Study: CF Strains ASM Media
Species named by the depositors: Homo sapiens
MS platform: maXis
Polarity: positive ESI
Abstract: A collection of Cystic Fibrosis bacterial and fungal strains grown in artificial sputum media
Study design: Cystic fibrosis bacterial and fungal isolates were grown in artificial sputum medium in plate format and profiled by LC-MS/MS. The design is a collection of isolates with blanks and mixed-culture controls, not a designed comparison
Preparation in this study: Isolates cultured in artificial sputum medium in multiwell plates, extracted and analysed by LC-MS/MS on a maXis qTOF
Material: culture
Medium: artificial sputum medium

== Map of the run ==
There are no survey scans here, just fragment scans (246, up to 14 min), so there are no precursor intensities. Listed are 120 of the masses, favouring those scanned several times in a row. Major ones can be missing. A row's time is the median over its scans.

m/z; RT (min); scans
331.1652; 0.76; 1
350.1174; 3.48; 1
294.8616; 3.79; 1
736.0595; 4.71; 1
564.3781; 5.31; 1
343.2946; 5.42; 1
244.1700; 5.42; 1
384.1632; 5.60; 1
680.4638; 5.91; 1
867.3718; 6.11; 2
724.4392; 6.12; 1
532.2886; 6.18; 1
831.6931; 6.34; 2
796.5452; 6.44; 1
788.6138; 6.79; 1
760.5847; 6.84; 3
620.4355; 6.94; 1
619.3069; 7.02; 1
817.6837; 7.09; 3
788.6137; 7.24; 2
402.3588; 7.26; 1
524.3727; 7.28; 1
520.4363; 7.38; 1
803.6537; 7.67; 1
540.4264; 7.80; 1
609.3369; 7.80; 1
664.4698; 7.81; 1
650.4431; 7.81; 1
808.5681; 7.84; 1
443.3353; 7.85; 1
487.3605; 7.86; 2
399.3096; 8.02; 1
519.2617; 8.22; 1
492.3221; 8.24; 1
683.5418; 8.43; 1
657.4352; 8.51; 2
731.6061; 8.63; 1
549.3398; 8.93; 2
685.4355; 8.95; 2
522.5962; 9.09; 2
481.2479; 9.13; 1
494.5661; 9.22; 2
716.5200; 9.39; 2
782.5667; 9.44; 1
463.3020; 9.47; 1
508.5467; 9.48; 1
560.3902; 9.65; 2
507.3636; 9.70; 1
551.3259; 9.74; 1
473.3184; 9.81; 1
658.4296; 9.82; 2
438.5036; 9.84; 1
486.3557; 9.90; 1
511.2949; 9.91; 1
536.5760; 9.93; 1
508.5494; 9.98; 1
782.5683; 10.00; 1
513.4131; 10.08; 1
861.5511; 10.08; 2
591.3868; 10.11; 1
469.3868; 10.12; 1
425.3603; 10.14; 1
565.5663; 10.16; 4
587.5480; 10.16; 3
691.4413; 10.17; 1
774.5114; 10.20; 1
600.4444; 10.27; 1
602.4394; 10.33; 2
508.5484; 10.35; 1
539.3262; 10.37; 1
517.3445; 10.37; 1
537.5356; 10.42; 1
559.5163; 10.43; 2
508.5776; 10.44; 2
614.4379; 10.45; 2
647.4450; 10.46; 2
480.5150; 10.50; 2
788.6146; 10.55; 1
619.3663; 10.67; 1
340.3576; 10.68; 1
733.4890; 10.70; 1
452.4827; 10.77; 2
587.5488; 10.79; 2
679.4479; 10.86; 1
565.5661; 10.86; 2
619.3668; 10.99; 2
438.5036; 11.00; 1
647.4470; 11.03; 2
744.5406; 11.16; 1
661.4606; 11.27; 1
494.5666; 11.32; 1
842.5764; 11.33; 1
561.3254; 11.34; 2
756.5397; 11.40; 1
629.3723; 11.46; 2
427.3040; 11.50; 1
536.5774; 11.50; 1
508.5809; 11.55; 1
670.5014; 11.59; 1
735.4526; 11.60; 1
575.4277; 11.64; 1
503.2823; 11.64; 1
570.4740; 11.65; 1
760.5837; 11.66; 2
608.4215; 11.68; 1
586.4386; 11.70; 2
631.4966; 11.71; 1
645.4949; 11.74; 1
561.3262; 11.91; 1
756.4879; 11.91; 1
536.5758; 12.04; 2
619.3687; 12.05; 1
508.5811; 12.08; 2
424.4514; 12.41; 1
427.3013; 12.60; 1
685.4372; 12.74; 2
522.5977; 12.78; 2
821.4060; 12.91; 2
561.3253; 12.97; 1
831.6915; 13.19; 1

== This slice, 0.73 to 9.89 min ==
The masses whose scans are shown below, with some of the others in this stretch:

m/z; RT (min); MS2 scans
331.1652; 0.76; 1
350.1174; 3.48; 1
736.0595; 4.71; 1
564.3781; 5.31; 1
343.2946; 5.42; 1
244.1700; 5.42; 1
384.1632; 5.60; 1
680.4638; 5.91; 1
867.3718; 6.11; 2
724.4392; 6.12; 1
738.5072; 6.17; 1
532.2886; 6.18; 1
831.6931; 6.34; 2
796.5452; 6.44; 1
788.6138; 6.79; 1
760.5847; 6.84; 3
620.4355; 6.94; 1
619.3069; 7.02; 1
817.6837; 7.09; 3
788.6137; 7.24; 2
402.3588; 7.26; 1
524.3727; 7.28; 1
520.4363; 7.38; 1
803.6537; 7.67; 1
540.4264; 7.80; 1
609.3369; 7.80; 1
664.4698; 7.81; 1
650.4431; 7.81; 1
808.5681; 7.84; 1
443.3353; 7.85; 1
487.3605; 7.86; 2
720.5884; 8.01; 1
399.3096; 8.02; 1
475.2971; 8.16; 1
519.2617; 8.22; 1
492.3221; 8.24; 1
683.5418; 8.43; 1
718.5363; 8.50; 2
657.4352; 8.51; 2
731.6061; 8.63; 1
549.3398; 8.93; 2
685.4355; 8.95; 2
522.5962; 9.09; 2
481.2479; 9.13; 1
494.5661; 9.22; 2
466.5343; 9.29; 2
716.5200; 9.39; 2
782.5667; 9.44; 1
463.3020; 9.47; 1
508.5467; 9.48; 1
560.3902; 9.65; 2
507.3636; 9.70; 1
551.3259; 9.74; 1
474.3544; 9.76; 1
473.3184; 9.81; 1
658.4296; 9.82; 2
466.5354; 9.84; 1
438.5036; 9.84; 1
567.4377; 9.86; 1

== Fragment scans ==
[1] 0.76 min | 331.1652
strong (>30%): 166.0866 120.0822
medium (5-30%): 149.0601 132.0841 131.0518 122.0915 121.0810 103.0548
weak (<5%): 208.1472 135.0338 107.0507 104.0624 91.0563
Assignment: Ion formula C18H23N2O4+; adduct and structure open. This scan alone may not settle the call.

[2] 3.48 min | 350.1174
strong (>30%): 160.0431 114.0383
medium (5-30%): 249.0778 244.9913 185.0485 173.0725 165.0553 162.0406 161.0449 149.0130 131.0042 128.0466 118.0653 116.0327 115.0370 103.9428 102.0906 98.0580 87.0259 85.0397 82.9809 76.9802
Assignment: [M+H]+ of C16H19N3O4S; a weak lead is Ampicillin, CC1(C)SC2C(NC(=O)C(N)c3ccccc3)C(=O)N2C1C(=O)O or something close to it. Estimated probability 0.56.
Assigned peaks:
  173.0725 C10H9N2O+
  165.0553 C9H9O3+
  160.0431 C6H10NO2S+
  118.0653 C8H8N+
  114.0383 C5H8NS+
  102.0906 C5H12NO+
  87.0259 C4H7S+
  85.0397 C3H5N2O+
  82.9809 H3O3S+

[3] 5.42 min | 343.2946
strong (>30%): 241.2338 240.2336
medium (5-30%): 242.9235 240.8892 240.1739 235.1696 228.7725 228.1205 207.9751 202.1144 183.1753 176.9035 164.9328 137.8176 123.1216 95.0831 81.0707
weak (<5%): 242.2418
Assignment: Ion formula C19H39N2O3+; adduct and structure open. Estimated probability 0.97. Class: Carboxylic acids and derivatives. This scan alone may not settle the call.
Assigned peaks:
  240.2336 C15H30NO+
  183.1753 C12H23O+
  81.0707 C6H9+

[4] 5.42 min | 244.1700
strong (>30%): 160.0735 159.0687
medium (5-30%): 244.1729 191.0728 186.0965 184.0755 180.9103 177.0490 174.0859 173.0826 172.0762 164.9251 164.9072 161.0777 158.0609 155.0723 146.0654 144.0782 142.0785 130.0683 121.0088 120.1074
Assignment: C16H22NO+; most likely C16H21NO as [M+H]+. No structure assigned. Much of the strong signal is not assigned to this ion.

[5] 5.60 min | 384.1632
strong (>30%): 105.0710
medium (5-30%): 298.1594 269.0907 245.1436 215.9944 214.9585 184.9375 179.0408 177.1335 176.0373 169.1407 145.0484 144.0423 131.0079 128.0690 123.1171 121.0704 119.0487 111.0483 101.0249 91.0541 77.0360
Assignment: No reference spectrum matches. No confident formula. Small ions: 123.1171 C9H15+, 105.0710 C8H9+, 91.0541 C7H7+.

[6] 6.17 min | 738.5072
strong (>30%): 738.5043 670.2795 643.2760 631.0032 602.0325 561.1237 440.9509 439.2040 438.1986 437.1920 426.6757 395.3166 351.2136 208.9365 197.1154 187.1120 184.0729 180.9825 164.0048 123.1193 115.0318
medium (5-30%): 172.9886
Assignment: Tentative composition C41H73NO8P+.

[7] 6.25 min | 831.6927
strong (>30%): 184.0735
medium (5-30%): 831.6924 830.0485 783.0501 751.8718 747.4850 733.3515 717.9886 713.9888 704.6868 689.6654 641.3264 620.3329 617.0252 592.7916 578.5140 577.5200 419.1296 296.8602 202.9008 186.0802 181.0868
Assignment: A weak lead: SM 42:0;O4, C47H97N2O8P, [M+H-H2O]+. Estimated probability 0.57.
Assigned peaks:
  831.6924 precursor
  689.6654 C41H90N2O3P+
  578.5140 C36H68NO4+
  184.0735 C5H15NO4P+
  181.0868 C10H13O3+

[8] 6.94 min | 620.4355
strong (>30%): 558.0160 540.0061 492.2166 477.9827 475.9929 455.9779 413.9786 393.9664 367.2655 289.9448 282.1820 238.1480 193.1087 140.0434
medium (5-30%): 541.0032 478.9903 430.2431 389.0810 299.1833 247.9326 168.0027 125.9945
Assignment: Tentative composition C32H62NO10+. The call may need more than this one scan. Much of the strong signal is not assigned to this ion.

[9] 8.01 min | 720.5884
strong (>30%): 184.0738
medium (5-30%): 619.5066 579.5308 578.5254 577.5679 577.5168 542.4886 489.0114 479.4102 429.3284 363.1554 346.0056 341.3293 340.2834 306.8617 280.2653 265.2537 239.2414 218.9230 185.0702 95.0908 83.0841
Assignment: Tentative composition C40H83NO7P+. Estimated probability 0.57. Class: Glycerophospholipids.
Assigned peaks:
  619.5066 C35H72O6P+
  578.5254 C33H73NO4P+
  577.5168 C37H69O4+
  340.2834 C20H38NO3+
  280.2653 C18H34NO+
  265.2537 C18H33O+
  184.0738 C5H15NO4P+

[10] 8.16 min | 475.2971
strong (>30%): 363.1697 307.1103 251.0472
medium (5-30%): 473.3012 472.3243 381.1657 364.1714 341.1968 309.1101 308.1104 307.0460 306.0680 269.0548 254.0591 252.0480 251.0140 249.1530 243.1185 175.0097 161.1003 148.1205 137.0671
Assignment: Tentative composition C28H44O4P+. Estimated probability 0.79.
Assigned peaks:
  363.1697 C20H28O4P+
  307.1103 C16H20O4P+
  243.1185 C19H15+
Possible structures for C28H43O4P [M+H]+ (probability):
  CC(C)(C)CC(C)(C)c1ccc(OP(=O)(O)Oc2ccc(C(C)(C)CC(C)(C)C)cc2)cc1 (0.29)
  bis(2,4-ditert-butylphenyl) hydrogen phosphate, CC(C)(C)c1ccc(OP(=O)(O)Oc2ccc(C(C)(C)C)cc2C(C)(C)C)c(C(C)(C)C)c1 (0.08)
  something else (0.63)

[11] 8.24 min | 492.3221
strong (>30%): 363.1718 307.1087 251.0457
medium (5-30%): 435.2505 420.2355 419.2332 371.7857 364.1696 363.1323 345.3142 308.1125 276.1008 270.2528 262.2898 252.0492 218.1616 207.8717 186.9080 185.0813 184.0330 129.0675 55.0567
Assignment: Tentative composition C28H47NO4P+. Another ion of the same compound would help confirm this. Estimated probability 0.68.
Assigned peaks:
  419.2332 C24H36O4P+ (C4H11N lost)
  364.1696 C19H27NO4P+
  363.1718 C20H28O4P+
  345.3142 C24H41O+
  307.1087 C16H20O4P+
  251.0457 C12H12O4P+

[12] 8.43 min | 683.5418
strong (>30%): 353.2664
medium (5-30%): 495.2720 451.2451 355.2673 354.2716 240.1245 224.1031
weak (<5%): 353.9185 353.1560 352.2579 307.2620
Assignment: Tentative composition C38H76NaO8+. This scan alone may not settle the call. Estimated probability 0.90.

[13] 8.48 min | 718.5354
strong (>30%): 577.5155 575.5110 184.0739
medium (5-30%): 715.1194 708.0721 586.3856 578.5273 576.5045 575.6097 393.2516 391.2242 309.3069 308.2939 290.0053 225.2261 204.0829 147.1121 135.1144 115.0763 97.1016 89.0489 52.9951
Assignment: Ion formula C39H77NO8P+; adduct and structure open.

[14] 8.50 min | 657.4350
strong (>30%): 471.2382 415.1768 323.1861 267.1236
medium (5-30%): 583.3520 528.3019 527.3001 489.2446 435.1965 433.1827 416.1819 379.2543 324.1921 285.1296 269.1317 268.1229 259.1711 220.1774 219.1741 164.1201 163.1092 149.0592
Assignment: Tentatively CC(C)(C)c1cc(CCC(=O)OCC(CO)(CO)COC(=O)CCc2cc(C(C)(C)C)c(O)c(C(C)(C)C)c2)cc(C(C)(C)C)c1O (C39H60O8, [M+H]+). Estimated probability 0.62. Class: Benzene and substituted derivatives.
Assigned peaks:
  527.3001 C31H43O7+
  489.2446 C27H37O8+
  471.2382 C27H35O7+
  433.1827 C23H29O8+
  415.1768 C23H27O7+
  323.1861 C18H27O5+
  285.1296 C21H17O+
  269.1317 C21H17+
  267.1236 C14H19O5+
  259.1711 C17H23O2+
  219.1741 C15H23O+
  149.0592 C9H9O2+
Possible structures for C39H60O8 [M+H]+ (probability):
  CC(C)(C)c1cc(CCC(=O)OCC(CO)(CO)COC(=O)CCc2cc(C(C)(C)C)c(O)c(C(C)(C)C)c2)cc(C(C)(C)C)c1O (0.62)
  CC(C)(C)c1cc(CCC(=O)OCC(C)(COC(=O)CCc2cc(C(C)(C)C)c(O)c(C(C)(C)C)c2)C(O)O)cc(C(C)(C)C)c1O (0.07)
  something else (0.31)

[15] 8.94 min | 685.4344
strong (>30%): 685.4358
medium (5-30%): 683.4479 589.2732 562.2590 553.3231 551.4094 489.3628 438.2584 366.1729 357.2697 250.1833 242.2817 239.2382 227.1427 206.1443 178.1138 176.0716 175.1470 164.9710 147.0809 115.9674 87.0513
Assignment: Ion formula C42H63NaO4P+; adduct and structure open. Another ion of the same compound would help confirm this.

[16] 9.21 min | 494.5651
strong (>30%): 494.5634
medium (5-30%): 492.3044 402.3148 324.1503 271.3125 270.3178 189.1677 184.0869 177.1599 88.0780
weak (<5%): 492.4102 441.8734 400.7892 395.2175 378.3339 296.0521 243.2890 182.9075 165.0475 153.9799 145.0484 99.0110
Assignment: Tentative composition C34H72N+.

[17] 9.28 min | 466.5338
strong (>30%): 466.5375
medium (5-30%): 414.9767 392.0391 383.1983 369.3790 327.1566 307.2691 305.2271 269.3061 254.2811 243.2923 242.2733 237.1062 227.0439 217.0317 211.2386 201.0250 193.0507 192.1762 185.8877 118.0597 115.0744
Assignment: Tentative composition C32H68N+.

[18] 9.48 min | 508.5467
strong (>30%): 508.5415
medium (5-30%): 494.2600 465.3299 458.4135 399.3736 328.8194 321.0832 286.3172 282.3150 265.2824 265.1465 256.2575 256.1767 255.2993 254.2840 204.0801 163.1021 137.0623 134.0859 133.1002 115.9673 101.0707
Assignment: Tentative composition C34H70NO+. This scan alone may not settle the call.

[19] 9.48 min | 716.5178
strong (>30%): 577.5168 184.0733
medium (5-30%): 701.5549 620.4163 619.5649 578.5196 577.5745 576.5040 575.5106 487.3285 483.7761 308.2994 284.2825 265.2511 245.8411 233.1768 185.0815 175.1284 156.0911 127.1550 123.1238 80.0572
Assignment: Tentative composition C39H75NO8P+. Estimated probability 0.74. Class: Glycerophospholipids.
Assigned peaks:
  577.5168 C37H69O4+
  265.2511 C18H33O+
  185.0815 C9H13O4+
  184.0733 C5H15NO4P+

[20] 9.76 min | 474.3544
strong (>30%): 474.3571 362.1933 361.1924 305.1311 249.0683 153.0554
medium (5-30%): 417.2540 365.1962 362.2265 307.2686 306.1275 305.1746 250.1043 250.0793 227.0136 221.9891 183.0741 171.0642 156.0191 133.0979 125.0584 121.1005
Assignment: Tentative composition C29H48NO4+. This scan alone may not settle the call. Much of the strong signal is not assigned to this ion.

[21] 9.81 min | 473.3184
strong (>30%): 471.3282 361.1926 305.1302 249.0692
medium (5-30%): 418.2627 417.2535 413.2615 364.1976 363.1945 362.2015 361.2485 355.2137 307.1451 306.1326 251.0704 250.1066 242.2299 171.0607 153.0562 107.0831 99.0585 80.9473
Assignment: Ion formula C29H46O3P+; adduct and structure open. This scan alone may not settle the call.

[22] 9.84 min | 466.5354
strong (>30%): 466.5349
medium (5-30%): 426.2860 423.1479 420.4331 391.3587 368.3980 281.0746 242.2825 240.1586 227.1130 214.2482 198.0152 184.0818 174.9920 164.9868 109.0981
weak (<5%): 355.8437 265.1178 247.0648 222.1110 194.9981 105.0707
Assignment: Tentative composition C32H68N+.

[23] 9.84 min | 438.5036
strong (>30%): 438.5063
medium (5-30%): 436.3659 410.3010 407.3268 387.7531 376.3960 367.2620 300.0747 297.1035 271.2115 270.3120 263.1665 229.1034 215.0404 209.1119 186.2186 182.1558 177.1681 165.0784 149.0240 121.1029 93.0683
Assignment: Tentative composition C30H64N+. This scan alone may not settle the call.

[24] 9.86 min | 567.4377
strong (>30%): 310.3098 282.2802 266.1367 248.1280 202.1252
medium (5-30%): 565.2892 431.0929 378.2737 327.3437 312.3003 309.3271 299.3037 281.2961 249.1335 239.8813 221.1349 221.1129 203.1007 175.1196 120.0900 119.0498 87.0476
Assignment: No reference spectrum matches. No confident formula.

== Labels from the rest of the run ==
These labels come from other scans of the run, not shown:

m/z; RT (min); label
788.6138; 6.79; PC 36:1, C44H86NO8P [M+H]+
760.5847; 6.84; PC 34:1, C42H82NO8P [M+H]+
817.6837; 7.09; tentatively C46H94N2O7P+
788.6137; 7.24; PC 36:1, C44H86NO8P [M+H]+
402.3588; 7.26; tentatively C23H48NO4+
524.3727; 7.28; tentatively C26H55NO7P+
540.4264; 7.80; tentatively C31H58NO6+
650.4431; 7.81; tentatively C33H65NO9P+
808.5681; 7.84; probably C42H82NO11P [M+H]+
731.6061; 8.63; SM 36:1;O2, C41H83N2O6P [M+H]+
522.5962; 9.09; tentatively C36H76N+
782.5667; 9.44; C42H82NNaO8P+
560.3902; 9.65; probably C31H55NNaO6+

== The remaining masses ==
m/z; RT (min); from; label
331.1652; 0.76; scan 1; probably C18H23N2O4+
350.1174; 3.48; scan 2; tentatively Ampicillin or an isomer, C16H19N3O4S [M+H]+
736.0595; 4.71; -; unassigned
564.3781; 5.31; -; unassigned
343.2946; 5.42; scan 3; probably C19H39N2O3+
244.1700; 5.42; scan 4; probably C16H21NO [M+H]+ (the spectrum may be mixed)
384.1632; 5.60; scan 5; unassigned
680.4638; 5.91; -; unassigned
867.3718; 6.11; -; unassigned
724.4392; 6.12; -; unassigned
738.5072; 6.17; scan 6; tentatively C41H73NO8P+
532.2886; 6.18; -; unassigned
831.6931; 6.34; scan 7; tentatively SM 42:0;O4, C47H97N2O8P [M+H-H2O]+
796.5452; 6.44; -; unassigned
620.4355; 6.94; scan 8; tentatively C32H62NO10+ (the spectrum may be mixed)
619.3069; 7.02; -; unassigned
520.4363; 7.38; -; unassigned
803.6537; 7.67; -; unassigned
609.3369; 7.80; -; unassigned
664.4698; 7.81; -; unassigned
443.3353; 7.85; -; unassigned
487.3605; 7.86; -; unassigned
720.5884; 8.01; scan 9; tentatively C40H83NO7P+
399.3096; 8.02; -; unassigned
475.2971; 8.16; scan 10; tentatively C28H44O4P+
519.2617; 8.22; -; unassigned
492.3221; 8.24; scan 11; tentatively C28H47NO4P+
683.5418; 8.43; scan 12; tentatively C38H76NaO8+
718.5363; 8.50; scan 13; probably C39H77NO8P+
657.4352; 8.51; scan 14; tentatively CC(C)(C)c1cc(CCC(=O)OCC(CO)(CO)COC(=O)CCc2cc(C(C)(C)C)c(O)c(C(C)(C)C)c2)cc(C(C)(C)C)c1O, C39H60O8 [M+H]+, usually a lab contaminant
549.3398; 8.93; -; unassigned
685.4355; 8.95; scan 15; probably C42H63NaO4P+
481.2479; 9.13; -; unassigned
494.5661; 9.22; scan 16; tentatively C34H72N+
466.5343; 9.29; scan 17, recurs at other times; tentatively C32H68N+ (perhaps background, or a peak's tail)
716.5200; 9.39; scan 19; tentatively C39H75NO8P+
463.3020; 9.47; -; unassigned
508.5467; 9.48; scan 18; tentatively C34H70NO+
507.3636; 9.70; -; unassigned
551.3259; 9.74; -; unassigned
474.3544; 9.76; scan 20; tentatively C29H48NO4+ (the spectrum may be mixed)
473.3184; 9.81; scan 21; probably C29H46O3P+
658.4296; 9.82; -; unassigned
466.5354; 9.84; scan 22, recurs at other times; tentatively C32H68N+ (perhaps background, or a peak's tail)
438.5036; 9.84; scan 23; tentatively C30H64N+
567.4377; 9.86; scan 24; unassigned